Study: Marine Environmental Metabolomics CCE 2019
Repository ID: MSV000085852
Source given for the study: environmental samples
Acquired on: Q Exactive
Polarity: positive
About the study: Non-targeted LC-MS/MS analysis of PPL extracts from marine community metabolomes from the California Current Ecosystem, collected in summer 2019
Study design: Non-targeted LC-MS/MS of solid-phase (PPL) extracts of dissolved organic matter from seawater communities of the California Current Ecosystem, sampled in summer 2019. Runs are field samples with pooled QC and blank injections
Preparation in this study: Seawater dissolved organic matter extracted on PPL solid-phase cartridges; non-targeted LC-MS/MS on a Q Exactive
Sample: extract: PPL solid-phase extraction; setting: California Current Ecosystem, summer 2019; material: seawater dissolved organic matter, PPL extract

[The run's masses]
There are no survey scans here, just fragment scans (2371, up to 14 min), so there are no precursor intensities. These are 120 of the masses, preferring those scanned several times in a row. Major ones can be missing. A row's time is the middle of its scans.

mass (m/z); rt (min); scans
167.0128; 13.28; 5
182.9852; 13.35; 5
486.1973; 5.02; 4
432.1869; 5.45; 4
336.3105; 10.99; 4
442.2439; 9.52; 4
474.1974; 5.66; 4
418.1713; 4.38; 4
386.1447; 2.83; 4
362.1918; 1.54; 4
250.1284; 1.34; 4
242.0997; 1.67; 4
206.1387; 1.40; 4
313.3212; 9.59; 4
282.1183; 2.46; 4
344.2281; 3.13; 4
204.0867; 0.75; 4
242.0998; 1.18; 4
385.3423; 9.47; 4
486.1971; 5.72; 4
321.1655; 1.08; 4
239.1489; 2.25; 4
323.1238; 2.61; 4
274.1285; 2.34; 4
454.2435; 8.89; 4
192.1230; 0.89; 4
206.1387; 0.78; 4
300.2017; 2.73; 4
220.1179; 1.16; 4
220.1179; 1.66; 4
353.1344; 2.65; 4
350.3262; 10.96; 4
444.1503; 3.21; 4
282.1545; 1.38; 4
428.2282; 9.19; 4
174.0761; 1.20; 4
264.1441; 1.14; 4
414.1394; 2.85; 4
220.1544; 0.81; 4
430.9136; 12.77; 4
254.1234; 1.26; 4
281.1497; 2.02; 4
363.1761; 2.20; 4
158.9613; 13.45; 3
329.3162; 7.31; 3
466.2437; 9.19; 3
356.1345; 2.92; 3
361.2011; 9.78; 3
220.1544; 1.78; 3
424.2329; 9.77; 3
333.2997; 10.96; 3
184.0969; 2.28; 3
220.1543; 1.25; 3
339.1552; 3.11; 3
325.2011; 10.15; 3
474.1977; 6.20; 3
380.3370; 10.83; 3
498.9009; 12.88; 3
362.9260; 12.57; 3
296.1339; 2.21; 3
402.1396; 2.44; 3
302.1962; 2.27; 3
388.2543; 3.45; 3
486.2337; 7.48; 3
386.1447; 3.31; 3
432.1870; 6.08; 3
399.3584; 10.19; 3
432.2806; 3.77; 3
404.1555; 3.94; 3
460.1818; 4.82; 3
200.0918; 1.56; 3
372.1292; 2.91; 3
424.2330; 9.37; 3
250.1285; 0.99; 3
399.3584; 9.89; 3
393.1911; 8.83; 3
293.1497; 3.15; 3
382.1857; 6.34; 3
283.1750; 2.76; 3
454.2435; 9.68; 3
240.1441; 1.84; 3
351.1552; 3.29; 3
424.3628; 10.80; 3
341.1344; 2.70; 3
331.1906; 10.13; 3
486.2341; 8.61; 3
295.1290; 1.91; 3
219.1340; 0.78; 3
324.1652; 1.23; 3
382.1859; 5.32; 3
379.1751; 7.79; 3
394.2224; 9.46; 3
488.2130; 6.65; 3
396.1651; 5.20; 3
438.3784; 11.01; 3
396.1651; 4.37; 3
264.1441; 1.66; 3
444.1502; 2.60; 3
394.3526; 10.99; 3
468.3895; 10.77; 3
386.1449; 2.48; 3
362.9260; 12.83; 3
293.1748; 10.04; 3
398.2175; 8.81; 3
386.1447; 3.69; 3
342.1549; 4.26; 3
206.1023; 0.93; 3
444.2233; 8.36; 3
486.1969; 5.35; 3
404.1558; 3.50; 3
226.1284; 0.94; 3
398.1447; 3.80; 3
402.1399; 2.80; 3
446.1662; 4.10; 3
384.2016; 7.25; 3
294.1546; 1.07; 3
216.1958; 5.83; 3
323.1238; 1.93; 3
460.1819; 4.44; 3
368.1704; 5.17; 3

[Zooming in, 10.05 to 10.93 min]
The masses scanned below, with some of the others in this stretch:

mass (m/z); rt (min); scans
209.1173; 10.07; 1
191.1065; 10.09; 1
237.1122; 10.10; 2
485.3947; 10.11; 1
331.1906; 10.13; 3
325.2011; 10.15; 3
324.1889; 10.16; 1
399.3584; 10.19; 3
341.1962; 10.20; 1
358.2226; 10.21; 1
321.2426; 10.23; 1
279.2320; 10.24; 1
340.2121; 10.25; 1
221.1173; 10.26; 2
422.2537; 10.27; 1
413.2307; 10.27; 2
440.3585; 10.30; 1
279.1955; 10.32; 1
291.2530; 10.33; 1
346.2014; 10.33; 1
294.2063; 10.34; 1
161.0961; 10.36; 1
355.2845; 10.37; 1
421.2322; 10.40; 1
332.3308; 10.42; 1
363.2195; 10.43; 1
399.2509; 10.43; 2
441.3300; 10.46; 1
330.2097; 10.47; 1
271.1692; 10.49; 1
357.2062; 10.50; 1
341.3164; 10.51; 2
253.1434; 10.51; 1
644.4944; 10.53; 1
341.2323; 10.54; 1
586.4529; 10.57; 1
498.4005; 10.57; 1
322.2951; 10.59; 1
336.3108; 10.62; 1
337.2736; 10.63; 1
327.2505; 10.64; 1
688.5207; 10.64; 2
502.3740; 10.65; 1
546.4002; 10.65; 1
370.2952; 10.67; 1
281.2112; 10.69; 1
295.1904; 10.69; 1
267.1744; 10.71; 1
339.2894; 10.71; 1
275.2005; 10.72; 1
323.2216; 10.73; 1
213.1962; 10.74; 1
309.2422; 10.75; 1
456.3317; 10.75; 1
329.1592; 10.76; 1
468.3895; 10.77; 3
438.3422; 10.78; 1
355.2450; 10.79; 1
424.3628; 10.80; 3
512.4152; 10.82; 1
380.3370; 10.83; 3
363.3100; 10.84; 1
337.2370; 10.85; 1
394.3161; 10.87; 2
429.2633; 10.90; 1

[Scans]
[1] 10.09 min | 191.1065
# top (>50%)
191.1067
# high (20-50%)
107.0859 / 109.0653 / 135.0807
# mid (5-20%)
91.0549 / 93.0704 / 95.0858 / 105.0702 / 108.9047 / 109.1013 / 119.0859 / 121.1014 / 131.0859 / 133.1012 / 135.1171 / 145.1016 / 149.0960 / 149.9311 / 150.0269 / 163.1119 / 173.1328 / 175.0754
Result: Ion formula C12H15O2+; adduct and structure open. (p = 1.00).
Peak formulas, by exact mass: 191.1067 = precursor; 175.0754 = C11H11O2+ loss of CH4; 163.1119 = C11H15O+ loss of CO; 149.0960 = C10H13O+ loss of C2H2O; 145.1016 = C11H13+ loss of CH2O2; 135.1171 = C10H15+ loss of C2O2; 135.0807 = C9H11O+ loss of C3H4O; 133.1012 = C10H13+ loss of C2H2O2; 131.0859 = C10H11+ loss of C2H4O2; 121.1014 = C9H13+ loss of C3H2O2; 119.0859 = C9H11+ loss of C3H4O2; 109.1013 = C8H13+ loss of C4H2O2; 109.0653 = C7H9O+ loss of C5H6O; 107.0859 = C8H11+ loss of C4H4O2; 105.0702 = C8H9+ loss of C4H6O2; 95.0858 = C7H11+ loss of C5H4O2; 93.0704 = C7H9+ loss of C5H6O2; 91.0549 = C7H7+ loss of C5H8O2

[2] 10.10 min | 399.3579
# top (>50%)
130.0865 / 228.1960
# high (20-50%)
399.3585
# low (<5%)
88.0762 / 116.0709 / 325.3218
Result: Ion C23H47N2O3+, likely [M+H]+ of C23H46N2O3; structure open. (p = 0.96).
Peak formulas, by exact mass: 399.3585 = precursor; 325.3218 = C20H41N2O+ loss of C3H6O2; 228.1960 = C13H26NO2+ loss of C10H21NO; 130.0865 = C6H12NO2+; 116.0709 = C5H10NO2+

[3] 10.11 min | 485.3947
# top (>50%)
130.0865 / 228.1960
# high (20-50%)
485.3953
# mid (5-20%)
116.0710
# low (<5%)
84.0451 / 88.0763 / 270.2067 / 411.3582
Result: Tentative composition C27H53N2O5+. (p = 0.62).
Peak formulas, by exact mass: 485.3953 = precursor; 228.1960 = C13H26NO2+; 130.0865 = C6H12NO2+; 116.0710 = C5H10NO2+

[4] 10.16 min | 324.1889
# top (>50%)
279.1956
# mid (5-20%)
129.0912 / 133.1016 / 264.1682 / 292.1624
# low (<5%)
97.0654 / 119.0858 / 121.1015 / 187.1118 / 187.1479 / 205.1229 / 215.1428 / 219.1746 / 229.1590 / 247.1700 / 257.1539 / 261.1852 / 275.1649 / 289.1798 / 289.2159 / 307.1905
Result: Ion C18H27O5+, likely [M+H]+ of C18H26O5; structure open. The selected precursor is its M+1 isotope peak. (p = 0.82)

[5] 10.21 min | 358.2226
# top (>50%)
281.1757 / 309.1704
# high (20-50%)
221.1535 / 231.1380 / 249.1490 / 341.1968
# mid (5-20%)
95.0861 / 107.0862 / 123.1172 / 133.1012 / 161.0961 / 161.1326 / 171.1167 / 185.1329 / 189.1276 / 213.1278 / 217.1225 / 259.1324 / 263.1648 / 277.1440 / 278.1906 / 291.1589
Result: Ion C18H32NO6+, likely [M+NH4]+ of C18H28O6; structure open. (p = 1.00).
Peak formulas, by exact mass: 341.1968 = C18H29O6+ loss of NH3; 309.1704 = C17H25O5+; 291.1589 = C17H23O4+; 281.1757 = C16H25O4+ loss of C2H7NO2; 277.1440 = C16H21O4+; 263.1648 = C16H23O3+; 259.1324 = C16H19O3+; 249.1490 = C15H21O3+; 231.1380 = C15H19O2+; 221.1535 = C14H21O2+ loss of C4H11NO4; 213.1278 = C15H17O+; 189.1276 = C13H17O+; 185.1329 = C14H17+; 171.1167 = C13H15+; 161.1326 = C12H17+ loss of C6H15NO6; 161.0961 = C11H13O+; 133.1012 = C10H13+; 123.1172 = C9H15+; 107.0862 = C8H11+; 95.0861 = C7H11+

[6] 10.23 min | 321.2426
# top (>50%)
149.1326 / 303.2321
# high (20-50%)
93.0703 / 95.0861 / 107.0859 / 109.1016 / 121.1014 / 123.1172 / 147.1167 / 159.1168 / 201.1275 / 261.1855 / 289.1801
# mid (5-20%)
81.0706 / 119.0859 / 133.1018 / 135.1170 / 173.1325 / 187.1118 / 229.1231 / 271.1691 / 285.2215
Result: Ion C20H33O3+, likely [M+H]+ of C20H32O3; structure open. (p = 0.81).
Peak formulas, by exact mass: 303.2321 = C20H31O2+ loss of H2O; 285.2215 = C20H29O+ loss of 2 H2O; 261.1855 = C17H25O2+ loss of C3H8O; 173.1325 = C13H17+ loss of C7H16O3; 159.1168 = C12H15+ loss of C8H18O3; 149.1326 = C11H17+ loss of C9H16O3; 147.1167 = C11H15+ loss of C9H18O3; 135.1170 = C10H15+ loss of C10H18O3; 133.1018 = C10H13+ loss of C10H20O3; 123.1172 = C9H15+ loss of C11H18O3; 121.1014 = C9H13+; 119.0859 = C9H11+; 109.1016 = C8H13+; 107.0859 = C8H11+; 95.0861 = C7H11+; 93.0703 = C7H9+; 81.0706 = C6H9+

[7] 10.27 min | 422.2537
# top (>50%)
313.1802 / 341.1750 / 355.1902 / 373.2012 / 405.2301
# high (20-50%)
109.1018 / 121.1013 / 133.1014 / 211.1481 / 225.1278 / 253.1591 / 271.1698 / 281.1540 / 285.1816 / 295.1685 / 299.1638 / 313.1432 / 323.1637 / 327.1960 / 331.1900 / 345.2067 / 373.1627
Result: Ion C23H36NO6+, likely [M+NH4]+ of C23H32O6; structure open. (p = 0.98).
Peak formulas, by exact mass: 373.2012 = C22H29O5+; 355.1902 = C22H27O4+; 345.2067 = C21H29O4+ loss of C2H7NO2; 341.1750 = C21H25O4+; 331.1900 = C20H27O4+ loss of C3H9NO2; 327.1960 = C21H27O3+; 323.1637 = C21H23O3+; 313.1802 = C20H25O3+; 271.1698 = C18H23O2+ loss of C5H13NO4; 225.1278 = C16H17O+; 211.1481 = C16H19+; 133.1014 = C10H13+; 121.1013 = C9H13+; 109.1018 = C8H13+

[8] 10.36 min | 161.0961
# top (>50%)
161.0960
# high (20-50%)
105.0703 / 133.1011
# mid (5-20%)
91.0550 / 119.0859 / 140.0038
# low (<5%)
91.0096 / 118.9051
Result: Ion formula C11H13O+; adduct and structure open. (p = 1.00).
Peak formulas, by exact mass: 161.0960 = precursor; 133.1011 = C10H13+ loss of CO; 119.0859 = C9H11+ loss of C2H2O; 105.0703 = C8H9+ loss of C3H4O; 91.0550 = C7H7+ loss of C4H6O

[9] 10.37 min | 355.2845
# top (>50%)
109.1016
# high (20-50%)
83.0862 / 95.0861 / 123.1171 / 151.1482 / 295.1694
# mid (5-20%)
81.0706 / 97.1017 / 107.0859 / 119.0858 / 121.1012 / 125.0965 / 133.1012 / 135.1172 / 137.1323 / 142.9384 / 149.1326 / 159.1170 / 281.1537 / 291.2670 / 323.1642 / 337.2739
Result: Ion C21H39O4+, likely [M+H]+ of C21H38O4; structure open. (p = 0.83).
Peak formulas, by exact mass: 337.2739 = C21H37O3+ loss of H2O; 159.1170 = C12H15+; 151.1482 = C11H19+; 149.1326 = C11H17+; 137.1323 = C10H17+; 135.1172 = C10H15+; 133.1012 = C10H13+; 125.0965 = C8H13O+; 123.1171 = C9H15+; 121.1012 = C9H13+; 119.0858 = C9H11+; 109.1016 = C8H13+; 107.0859 = C8H11+; 97.1017 = C7H13+; 95.0861 = C7H11+; 83.0862 = C6H11+; 81.0706 = C6H9+

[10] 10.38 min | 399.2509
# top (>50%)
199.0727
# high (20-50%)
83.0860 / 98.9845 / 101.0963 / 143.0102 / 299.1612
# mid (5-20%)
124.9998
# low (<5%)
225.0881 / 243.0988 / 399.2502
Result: Level 2: Tri(butoxyethyl)phosphate | C18H39O7P | [M+H]+ | C(COCCCC)OP(=O)(OCCOCCCC)OCCOCCCC.
Peak formulas, by exact mass: 399.2502 = precursor; 299.1612 = C12H28O6P+ (*OP(=O)(OCCOCCCC)OCCOCCCC); 243.0988 = C8H20O6P+ loss of C10H20O; 199.0727 = C6H16O5P+; 143.0102 = C2H8O5P+; 124.9998 = C2H6O4P+; 101.0963 = C6H13O+ (*CCOCCCC); 98.9845 = H4O4P+; 83.0860 = C6H11+

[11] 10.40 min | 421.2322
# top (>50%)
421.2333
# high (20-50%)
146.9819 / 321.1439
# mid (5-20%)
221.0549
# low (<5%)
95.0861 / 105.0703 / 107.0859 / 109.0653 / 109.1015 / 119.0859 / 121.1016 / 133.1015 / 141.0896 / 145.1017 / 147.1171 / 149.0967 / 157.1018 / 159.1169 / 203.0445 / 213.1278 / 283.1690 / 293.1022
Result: Comes out with scan 10, and the two masses fit one molecule, C18H39O7P, as [M+H]+ there and [M+Na]+ here. So this ion is probably C18H39NaO7P+.
Chance of each structure for C18H39O7P [M+Na]+: Tri(butoxyethyl)phosphate, CCCCOCCOP(=O)(OCCOCCCC)OCCOCCCC (16%); something else (84%)
Peak formulas, by exact mass: 421.2333 = precursor; 321.1439 = C12H27NaO6P+ loss of C6H12O; 221.0549 = C6H15NaO5P+; 213.1278 = C15H17O+; 203.0445 = C6H13NaO4P+; 159.1169 = C12H15+; 147.1171 = C11H15+; 146.9819 = C2H5NaO4P+; 145.1017 = C11H13+; 133.1015 = C10H13+; 121.1016 = C9H13+; 119.0859 = C9H11+; 109.1015 = C8H13+; 109.0653 = C7H9O+; 107.0859 = C8H11+; 95.0861 = C7H11+

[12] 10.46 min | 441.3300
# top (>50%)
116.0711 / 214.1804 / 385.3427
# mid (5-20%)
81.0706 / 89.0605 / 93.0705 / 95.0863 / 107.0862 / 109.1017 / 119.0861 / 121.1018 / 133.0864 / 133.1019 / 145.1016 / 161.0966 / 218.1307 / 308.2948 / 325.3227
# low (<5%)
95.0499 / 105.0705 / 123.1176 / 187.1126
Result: By mass alone: 145.1016 C11H13+, 133.1019 C10H13+, 133.0864 C6H13O3+, 121.1018 C9H13+, 119.0861 C9H11+, 116.0711 C5H10NO2+, 109.1017 C8H13+, 107.0862 C8H11+, 95.0863 C7H11+, 93.0705 C7H9+, 89.0605 C4H9O2+, 81.0706 C6H9+. Formula: undetermined. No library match.

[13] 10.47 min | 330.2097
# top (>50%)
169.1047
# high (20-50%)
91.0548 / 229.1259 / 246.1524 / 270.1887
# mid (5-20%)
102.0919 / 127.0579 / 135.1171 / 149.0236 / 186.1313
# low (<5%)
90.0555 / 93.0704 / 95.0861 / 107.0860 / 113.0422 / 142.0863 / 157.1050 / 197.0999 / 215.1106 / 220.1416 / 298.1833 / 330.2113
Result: Ion C17H32NO3S+, likely [M+H]+ of C17H31NO3S; structure open. (p = 0.91).
Peak formulas, by exact mass: 330.2113 = precursor; 270.1887 = C15H28NOS+ loss of C2H4O2; 246.1524 = C12H24NO2S+ loss of C5H8O; 229.1259 = C12H21O2S+ loss of C5H11NO; 215.1106 = C11H19O2S+ loss of C6H13NO; 186.1313 = C10H20NS+ loss of C7H12O3; 169.1047 = C10H17S+ loss of C7H15NO3; 135.1171 = C10H15+ loss of C7H17NO3S; 127.0579 = C7H11S+; 102.0919 = C5H12NO+; 91.0548 = C7H7+

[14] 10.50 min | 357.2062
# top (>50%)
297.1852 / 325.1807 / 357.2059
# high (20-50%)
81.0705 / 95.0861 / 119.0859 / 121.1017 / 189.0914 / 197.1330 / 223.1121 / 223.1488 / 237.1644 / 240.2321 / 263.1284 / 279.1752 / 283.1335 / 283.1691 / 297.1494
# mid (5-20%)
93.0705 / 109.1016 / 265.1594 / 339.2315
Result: Ion formula C22H29O4+; adduct and structure open. (p = 1.00).
Peak formulas, by exact mass: 357.2059 = precursor; 325.1807 = C21H25O3+ loss of CH4O; 297.1852 = C20H25O2+ loss of C2H4O2; 297.1494 = C19H21O3+ loss of C3H8O; 283.1691 = C19H23O2+ loss of C3H6O2; 283.1335 = C18H19O3+ loss of C4H10O; 279.1752 = C20H23O+ loss of C2H6O3; 265.1594 = C19H21O+ loss of C3H8O3; 263.1284 = C15H19O4+ loss of C7H10; 237.1644 = C18H21+ loss of C4H8O4; 223.1488 = C17H19+ loss of C5H10O4; 223.1121 = C16H15O+ loss of C6H14O3; 197.1330 = C15H17+ loss of C7H12O4; 189.0914 = C12H13O2+ loss of C10H16O2; 121.1017 = C9H13+; 119.0859 = C9H11+; 109.1016 = C8H13+; 95.0861 = C7H11+; 93.0705 = C7H9+; 81.0705 = C6H9+

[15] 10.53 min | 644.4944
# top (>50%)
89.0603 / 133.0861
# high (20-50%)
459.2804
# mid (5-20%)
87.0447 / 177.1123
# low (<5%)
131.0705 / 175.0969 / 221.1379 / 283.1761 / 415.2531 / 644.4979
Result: Ion C32H70NO11+, likely [M+NH4]+ of C32H66O11; structure open. (p = 0.90).
Chance of each structure for C32H66O11 [M+NH4]+: CCCCCCCCCCCCOCCOCCOCCOCCOCCOCCOCCOCCOCCOCCO (37%); CC(C)CC(C)CC(CC(C)C)OCCOCCOCCOCCOCCOCCOCCOCCOCCOCCO (6%); CCCCCCCCCCC(C)OCCOCCOCCOCCOCCOCCOCCOCCOCCOCCO (in silico) (4%); something else (53%)
Peak formulas, by exact mass: 644.4979 = precursor; 459.2804 = C20H43O11+ loss of C12H27N; 177.1123 = C8H17O4+; 133.0861 = C6H13O3+; 89.0603 = C4H9O2+; 87.0447 = C4H7O2+

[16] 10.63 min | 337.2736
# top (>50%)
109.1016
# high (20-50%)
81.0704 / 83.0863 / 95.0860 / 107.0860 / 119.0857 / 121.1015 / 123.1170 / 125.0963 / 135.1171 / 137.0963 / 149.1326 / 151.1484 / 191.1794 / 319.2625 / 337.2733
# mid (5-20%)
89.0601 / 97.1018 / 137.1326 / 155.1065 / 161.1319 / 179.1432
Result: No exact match. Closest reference: FA 18:3;O ([M+H]+ 295.2268), shifted by +42.0470 (+C3H6). So [M+H]+ of C21H36O3. The scaffold is a hypothesis.
Peak formulas, by exact mass: 337.2733 = precursor; 319.2625 = C21H35O2+ loss of H2O; 191.1794 = C14H23+ loss of C7H14O3; 179.1432 = C12H19O+ loss of C9H18O2; 161.1319 = C12H17+ loss of C9H20O3; 151.1484 = C11H19+ loss of C10H18O3; 149.1326 = C11H17+ loss of C10H20O3; 137.1326 = C10H17+; 137.0963 = C9H13O+; 135.1171 = C10H15+; 125.0963 = C8H13O+; 123.1170 = C9H15+; 121.1015 = C9H13+; 119.0857 = C9H11+; 109.1016 = C8H13+; 107.0860 = C8H11+; 97.1018 = C7H13+; 95.0860 = C7H11+; 83.0863 = C6H11+; 81.0704 = C6H9+

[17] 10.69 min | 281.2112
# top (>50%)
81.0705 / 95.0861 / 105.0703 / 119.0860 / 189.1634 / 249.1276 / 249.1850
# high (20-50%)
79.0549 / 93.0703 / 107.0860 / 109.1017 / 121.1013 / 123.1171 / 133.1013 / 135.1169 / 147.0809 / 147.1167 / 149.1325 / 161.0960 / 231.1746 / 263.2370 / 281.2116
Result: Ion formula C17H29O3+; adduct and structure open. (p = 0.99).
Peak formulas, by exact mass: 281.2116 = precursor; 249.1850 = C16H25O2+ loss of CH4O; 231.1746 = C16H23O+; 189.1634 = C14H21+ loss of C3H8O3; 149.1325 = C11H17+ loss of C6H12O3; 147.1167 = C11H15+ loss of C6H14O3; 147.0809 = C10H11O+; 135.1169 = C10H15+ loss of C7H14O3; 133.1013 = C10H13+ loss of C7H16O3; 123.1171 = C9H15+ loss of C8H14O3; 121.1013 = C9H13+ loss of C8H16O3; 119.0860 = C9H11+ loss of C8H18O3; 109.1017 = C8H13+ loss of C9H16O3; 107.0860 = C8H11+ loss of C9H18O3; 105.0703 = C8H9+ loss of C9H20O3; 95.0861 = C7H11+ loss of C10H18O3; 93.0703 = C7H9+ loss of C10H20O3; 81.0705 = C6H9+; 79.0549 = C6H7+

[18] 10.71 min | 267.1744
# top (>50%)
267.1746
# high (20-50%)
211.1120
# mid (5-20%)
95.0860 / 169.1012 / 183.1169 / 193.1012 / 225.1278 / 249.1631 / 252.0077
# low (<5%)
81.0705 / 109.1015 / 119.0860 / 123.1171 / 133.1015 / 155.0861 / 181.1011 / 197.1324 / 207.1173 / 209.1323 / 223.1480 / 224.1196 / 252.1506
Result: Ion formula C19H23O+; adduct and structure open. (p = 1.00).
Peak formulas, by exact mass: 267.1746 = precursor; 225.1278 = C16H17O+ loss of C3H6; 223.1480 = C17H19+ loss of C2H4O; 211.1120 = C15H15O+ loss of C4H8; 209.1323 = C16H17+ loss of C3H6O; 207.1173 = C16H15+ loss of C3H8O; 197.1324 = C15H17+ loss of C4H6O; 193.1012 = C15H13+ loss of C4H10O; 183.1169 = C14H15+ loss of C5H8O; 181.1011 = C14H13+ loss of C5H10O; 169.1012 = C13H13+ loss of C6H10O; 155.0861 = C12H11+ loss of C7H12O; 133.1015 = C10H13+ loss of C9H10O; 123.1171 = C9H15+ loss of C10H8O; 119.0860 = C9H11+ loss of C10H12O; 109.1015 = C8H13+ loss of C11H10O; 95.0860 = C7H11+ loss of C12H12O; 81.0705 = C6H9+ loss of C13H14O

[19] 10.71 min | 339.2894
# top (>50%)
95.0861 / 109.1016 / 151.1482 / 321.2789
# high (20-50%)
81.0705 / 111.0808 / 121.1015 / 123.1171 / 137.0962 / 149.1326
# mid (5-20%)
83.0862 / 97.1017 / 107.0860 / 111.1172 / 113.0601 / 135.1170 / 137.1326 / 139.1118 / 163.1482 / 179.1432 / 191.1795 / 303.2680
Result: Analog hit: FA 18:2 | [M+H]+ | delta +58.0419 | +C3H6O. Ion C21H39O3+, neutral C21H38O3. The link is tentative.
Peak formulas, by exact mass: 321.2789 = C21H37O2+ loss of H2O; 303.2680 = C21H35O+ loss of 2 H2O; 179.1432 = C12H19O+ loss of C9H20O2; 163.1482 = C12H19+ loss of C9H20O3; 151.1482 = C11H19+ loss of C10H20O3; 149.1326 = C11H17+ loss of C10H22O3; 139.1118 = C9H15O+; 137.1326 = C10H17+; 137.0962 = C9H13O+; 135.1170 = C10H15+; 123.1171 = C9H15+; 121.1015 = C9H13+; 111.1172 = C8H15+; 111.0808 = C7H11O+; 109.1016 = C8H13+; 107.0860 = C8H11+; 97.1017 = C7H13+; 95.0861 = C7H11+; 83.0862 = C6H11+; 81.0705 = C6H9+

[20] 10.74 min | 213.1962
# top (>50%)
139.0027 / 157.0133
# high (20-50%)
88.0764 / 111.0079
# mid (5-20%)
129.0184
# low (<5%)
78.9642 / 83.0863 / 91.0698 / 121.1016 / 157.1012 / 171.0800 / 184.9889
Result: By mass alone: 88.0764 C4H10NO+. Formula: undetermined. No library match.

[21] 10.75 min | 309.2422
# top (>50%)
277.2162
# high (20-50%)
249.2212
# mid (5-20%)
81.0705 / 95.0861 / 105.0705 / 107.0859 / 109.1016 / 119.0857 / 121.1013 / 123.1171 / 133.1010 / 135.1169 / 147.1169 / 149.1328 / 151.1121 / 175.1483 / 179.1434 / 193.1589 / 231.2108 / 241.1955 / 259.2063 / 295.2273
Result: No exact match. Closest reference: Methyl jasmonate, CCC=CCC1C(=O)CCC1CC(=O)OC ([M+H]+ 225.1485), shifted by +84.0939 (+C6H12). Likely C19H32O3, observed as [M+H]+. The formula is firmer than the structure.
Peak formulas, by exact mass: 277.2162 = C18H29O2+ loss of CH4O; 259.2063 = C18H27O+; 249.2212 = C17H29O+ loss of C2H4O2; 231.2108 = C17H27+ loss of C2H6O3; 193.1589 = C13H21O+ loss of C6H12O2; 179.1434 = C12H19O+ loss of C7H14O2; 175.1483 = C13H19+ loss of C6H14O3; 151.1121 = C10H15O+ loss of C9H18O2; 149.1328 = C11H17+ loss of C8H16O3; 147.1169 = C11H15+ loss of C8H18O3; 133.1010 = C10H13+ loss of C9H20O3; 123.1171 = C9H15+ loss of C10H18O3; 121.1013 = C9H13+ loss of C10H20O3; 119.0857 = C9H11+ loss of C10H22O3; 109.1016 = C8H13+; 107.0859 = C8H11+; 105.0705 = C8H9+; 95.0861 = C7H11+; 81.0705 = C6H9+

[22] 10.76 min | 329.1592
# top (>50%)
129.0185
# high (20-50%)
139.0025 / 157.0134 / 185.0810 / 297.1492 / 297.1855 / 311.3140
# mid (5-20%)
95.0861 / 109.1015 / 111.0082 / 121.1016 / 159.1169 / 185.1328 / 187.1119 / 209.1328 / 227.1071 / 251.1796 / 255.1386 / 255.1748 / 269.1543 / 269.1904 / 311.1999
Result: Ion formula C16H25O7+; adduct and structure open. (p = 0.97).
Peak formulas, by exact mass: 227.1071 = C15H15O2+; 187.1119 = C13H15O+; 185.1328 = C14H17+; 185.0810 = C9H13O4+ loss of C7H12O3; 159.1169 = C12H15+ loss of C4H10O7; 157.0134 = C6H5O5+ loss of C10H20O2; 129.0185 = C5H5O4+; 121.1016 = C9H13+; 111.0082 = C5H3O3+; 109.1015 = C8H13+; 95.0861 = C7H11+

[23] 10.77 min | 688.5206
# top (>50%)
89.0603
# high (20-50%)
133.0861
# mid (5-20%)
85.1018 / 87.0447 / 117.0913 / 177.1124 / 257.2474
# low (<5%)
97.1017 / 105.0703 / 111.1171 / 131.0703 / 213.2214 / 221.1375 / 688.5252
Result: Ion C34H74NO12+, likely [M+NH4]+ of C34H70O12; structure open. (p = 0.98).
Chance of each structure for C34H70O12 [M+NH4]+: CCCCCCCCCCCCOCCOCCOCCOCCOCCOCCOCCOCCOCCOCCOCCO (46%); CCCCCCCCCCOCC(C)OCC(C)OCCOCCOCCOCCOCCOCCOCCOCCOCCO (in silico) (6%); something else (48%)
Peak formulas, by exact mass: 688.5252 = precursor; 257.2474 = C16H33O2+; 177.1124 = C8H17O4+; 133.0861 = C6H13O3+; 117.0913 = C6H13O2+; 89.0603 = C4H9O2+; 87.0447 = C4H7O2+; 85.1018 = C6H13+

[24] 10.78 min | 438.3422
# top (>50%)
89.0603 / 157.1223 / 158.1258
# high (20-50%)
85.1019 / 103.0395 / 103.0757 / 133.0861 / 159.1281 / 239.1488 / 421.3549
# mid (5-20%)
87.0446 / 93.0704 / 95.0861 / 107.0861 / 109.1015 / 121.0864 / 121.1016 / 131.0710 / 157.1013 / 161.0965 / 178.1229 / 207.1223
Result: Ion C22H48NO7+, likely [M+NH4]+ of C22H44O7; structure open. (p = 0.98).
Peak formulas, by exact mass: 239.1488 = C10H23O6+ loss of C12H25NO; 207.1223 = C9H19O5+; 178.1229 = C11H16NO+; 161.0965 = C11H13O+; 157.1223 = C9H17O2+; 157.1013 = C12H13+; 133.0861 = C6H13O3+; 131.0710 = C6H11O3+; 121.1016 = C9H13+; 121.0864 = C5H13O3+; 109.1015 = C8H13+; 107.0861 = C8H11+; 103.0757 = C5H11O2+; 103.0395 = C4H7O3+; 95.0861 = C7H11+; 93.0704 = C7H9+; 89.0603 = C4H9O2+; 87.0446 = C4H7O2+; 85.1019 = C6H13+

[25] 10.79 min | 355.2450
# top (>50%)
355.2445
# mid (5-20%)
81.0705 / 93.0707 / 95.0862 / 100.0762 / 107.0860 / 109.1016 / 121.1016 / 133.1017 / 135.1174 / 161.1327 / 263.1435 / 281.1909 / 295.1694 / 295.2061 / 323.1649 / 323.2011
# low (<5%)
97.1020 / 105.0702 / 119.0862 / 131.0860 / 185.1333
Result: Tentative composition C18H36NaO5+. This ion alone may not settle the call.

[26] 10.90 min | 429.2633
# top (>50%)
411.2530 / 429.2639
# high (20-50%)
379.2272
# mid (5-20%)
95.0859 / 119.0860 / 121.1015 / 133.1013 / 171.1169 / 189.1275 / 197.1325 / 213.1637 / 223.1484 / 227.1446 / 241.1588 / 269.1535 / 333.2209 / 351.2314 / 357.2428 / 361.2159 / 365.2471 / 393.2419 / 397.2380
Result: Ion formula C26H37O5+; adduct and structure open. (p = 0.99).
Peak formulas, by exact mass: 429.2639 = precursor; 411.2530 = C26H35O4+ loss of H2O; 397.2380 = C25H33O4+ loss of CH4O; 393.2419 = C26H33O3+ loss of 2 H2O; 379.2272 = C25H31O3+; 365.2471 = C25H33O2+ loss of CH2O2 + H2O; 361.2159 = C25H29O2+; 357.2428 = C23H33O3+ loss of C3H4O2; 351.2314 = C24H31O2+ loss of C2H6O3; 333.2209 = C24H29O+; 269.1535 = C18H21O2+ loss of C8H16O3; 241.1588 = C17H21O+ loss of C9H16O4; 227.1446 = C16H19O+; 223.1484 = C17H19+; 213.1637 = C16H21+; 197.1325 = C15H17+; 189.1275 = C13H17O+; 171.1169 = C13H15+; 133.1013 = C10H13+; 121.1015 = C9H13+; 119.0860 = C9H11+; 95.0859 = C7H11+

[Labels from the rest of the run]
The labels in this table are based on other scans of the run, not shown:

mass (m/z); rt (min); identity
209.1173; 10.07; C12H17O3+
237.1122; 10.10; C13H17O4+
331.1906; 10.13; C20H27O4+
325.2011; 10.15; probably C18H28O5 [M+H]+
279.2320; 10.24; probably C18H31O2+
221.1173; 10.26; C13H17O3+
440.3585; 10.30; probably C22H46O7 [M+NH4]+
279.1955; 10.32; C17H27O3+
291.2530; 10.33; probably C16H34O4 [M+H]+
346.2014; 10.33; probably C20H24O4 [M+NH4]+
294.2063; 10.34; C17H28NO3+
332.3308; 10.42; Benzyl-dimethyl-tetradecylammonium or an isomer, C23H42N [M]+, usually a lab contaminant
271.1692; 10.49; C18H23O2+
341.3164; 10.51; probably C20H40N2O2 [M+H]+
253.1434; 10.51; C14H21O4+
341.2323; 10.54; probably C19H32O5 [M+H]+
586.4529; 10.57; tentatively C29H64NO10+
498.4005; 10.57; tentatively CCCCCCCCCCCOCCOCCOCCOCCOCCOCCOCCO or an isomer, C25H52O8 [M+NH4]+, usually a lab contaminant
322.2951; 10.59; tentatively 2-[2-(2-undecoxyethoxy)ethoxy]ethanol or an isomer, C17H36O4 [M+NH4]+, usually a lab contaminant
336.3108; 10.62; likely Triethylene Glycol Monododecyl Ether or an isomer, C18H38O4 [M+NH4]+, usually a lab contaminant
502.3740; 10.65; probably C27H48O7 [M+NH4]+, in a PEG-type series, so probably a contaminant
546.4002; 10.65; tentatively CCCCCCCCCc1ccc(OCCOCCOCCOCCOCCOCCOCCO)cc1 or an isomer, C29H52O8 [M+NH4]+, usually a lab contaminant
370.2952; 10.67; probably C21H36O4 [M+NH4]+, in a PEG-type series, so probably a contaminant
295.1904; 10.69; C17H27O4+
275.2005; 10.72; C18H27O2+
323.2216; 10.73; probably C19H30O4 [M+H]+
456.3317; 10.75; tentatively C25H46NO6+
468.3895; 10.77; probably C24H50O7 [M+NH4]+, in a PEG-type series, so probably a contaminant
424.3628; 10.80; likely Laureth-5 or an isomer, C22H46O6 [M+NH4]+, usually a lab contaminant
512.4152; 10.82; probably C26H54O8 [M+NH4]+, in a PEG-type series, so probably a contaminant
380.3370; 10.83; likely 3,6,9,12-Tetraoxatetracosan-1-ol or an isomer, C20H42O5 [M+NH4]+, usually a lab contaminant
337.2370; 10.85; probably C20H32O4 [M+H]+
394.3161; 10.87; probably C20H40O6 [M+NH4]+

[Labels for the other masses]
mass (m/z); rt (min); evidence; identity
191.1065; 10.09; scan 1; C12H15O2+
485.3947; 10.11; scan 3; tentatively C27H53N2O5+
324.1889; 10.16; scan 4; perhaps an isotope peak of C18H27O5+
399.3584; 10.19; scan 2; probably C23H46N2O3 [M+H]+
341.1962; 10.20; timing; probably [M+H]+ of the molecule that gives 358.2226 (C18H28O6)
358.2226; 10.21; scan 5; probably C18H28O6 [M+NH4]+
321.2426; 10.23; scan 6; probably C20H32O3 [M+H]+
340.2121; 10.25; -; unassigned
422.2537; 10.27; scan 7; probably C23H32O6 [M+NH4]+
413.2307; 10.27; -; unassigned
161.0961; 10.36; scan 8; C11H13O+
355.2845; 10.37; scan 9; probably C21H38O4 [M+H]+
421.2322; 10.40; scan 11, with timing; probably [M+Na]+ of the molecule that gives 399.2509 (putatively Tri(butoxyethyl)phosphate), usually a lab contaminant
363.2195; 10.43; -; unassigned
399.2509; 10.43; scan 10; putatively Tri(butoxyethyl)phosphate, C18H39O7P [M+H]+, usually a lab contaminant
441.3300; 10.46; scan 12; unassigned
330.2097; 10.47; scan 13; probably C17H31NO3S [M+H]+
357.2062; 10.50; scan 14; C22H29O4+
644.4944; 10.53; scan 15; probably C32H66O11 [M+NH4]+, in a PEG-type series, so probably a contaminant
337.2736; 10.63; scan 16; probably C21H36O3 [M+H]+
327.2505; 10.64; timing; probably [M+Na]+ of the molecule that gives 322.2951 (tentatively 2-[2-(2-undecoxyethoxy)ethoxy]ethanol or an isomer), usually a lab contaminant
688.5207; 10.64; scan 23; probably C34H70O12 [M+NH4]+, in a PEG-type series, so probably a contaminant
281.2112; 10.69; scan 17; C17H29O3+
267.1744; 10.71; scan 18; C19H23O+
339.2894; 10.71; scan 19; probably C21H38O3 [M+H]+
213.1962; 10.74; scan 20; unassigned
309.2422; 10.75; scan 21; probably C19H32O3 [M+H]+
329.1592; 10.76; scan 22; C16H25O7+
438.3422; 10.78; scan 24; probably C22H44O7 [M+NH4]+
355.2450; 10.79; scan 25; tentatively C18H36NaO5+
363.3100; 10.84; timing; probably [M+H]+ of the molecule that gives 380.3370 (likely 3,6,9,12-Tetraoxatetracosan-1-ol or an isomer), usually a lab contaminant
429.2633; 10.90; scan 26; C26H37O5+

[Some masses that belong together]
- At 10.21 min, 2 masses probably come from one molecule, C18H28O6: 358.2226 [M+NH4]+ and 341.1962 [M+H]+.
- At 10.43 min, 2 masses probably come from one molecule, putatively Tri(butoxyethyl)phosphate (C18H39O7P), usually a lab contaminant: 399.2509 [M+H]+ and 421.2322 [M+Na]+.
- At 10.59 min, 2 masses probably come from one molecule, tentatively 2-[2-(2-undecoxyethoxy)ethoxy]ethanol or an isomer (C17H36O4), usually a lab contaminant: 322.2951 [M+NH4]+ and 327.2505 [M+Na]+.
- At 10.83 min, 2 masses probably come from one molecule, likely 3,6,9,12-Tetraoxatetracosan-1-ol or an isomer (C20H42O5), usually a lab contaminant: 380.3370 [M+NH4]+ and 363.3100 [M+H]+.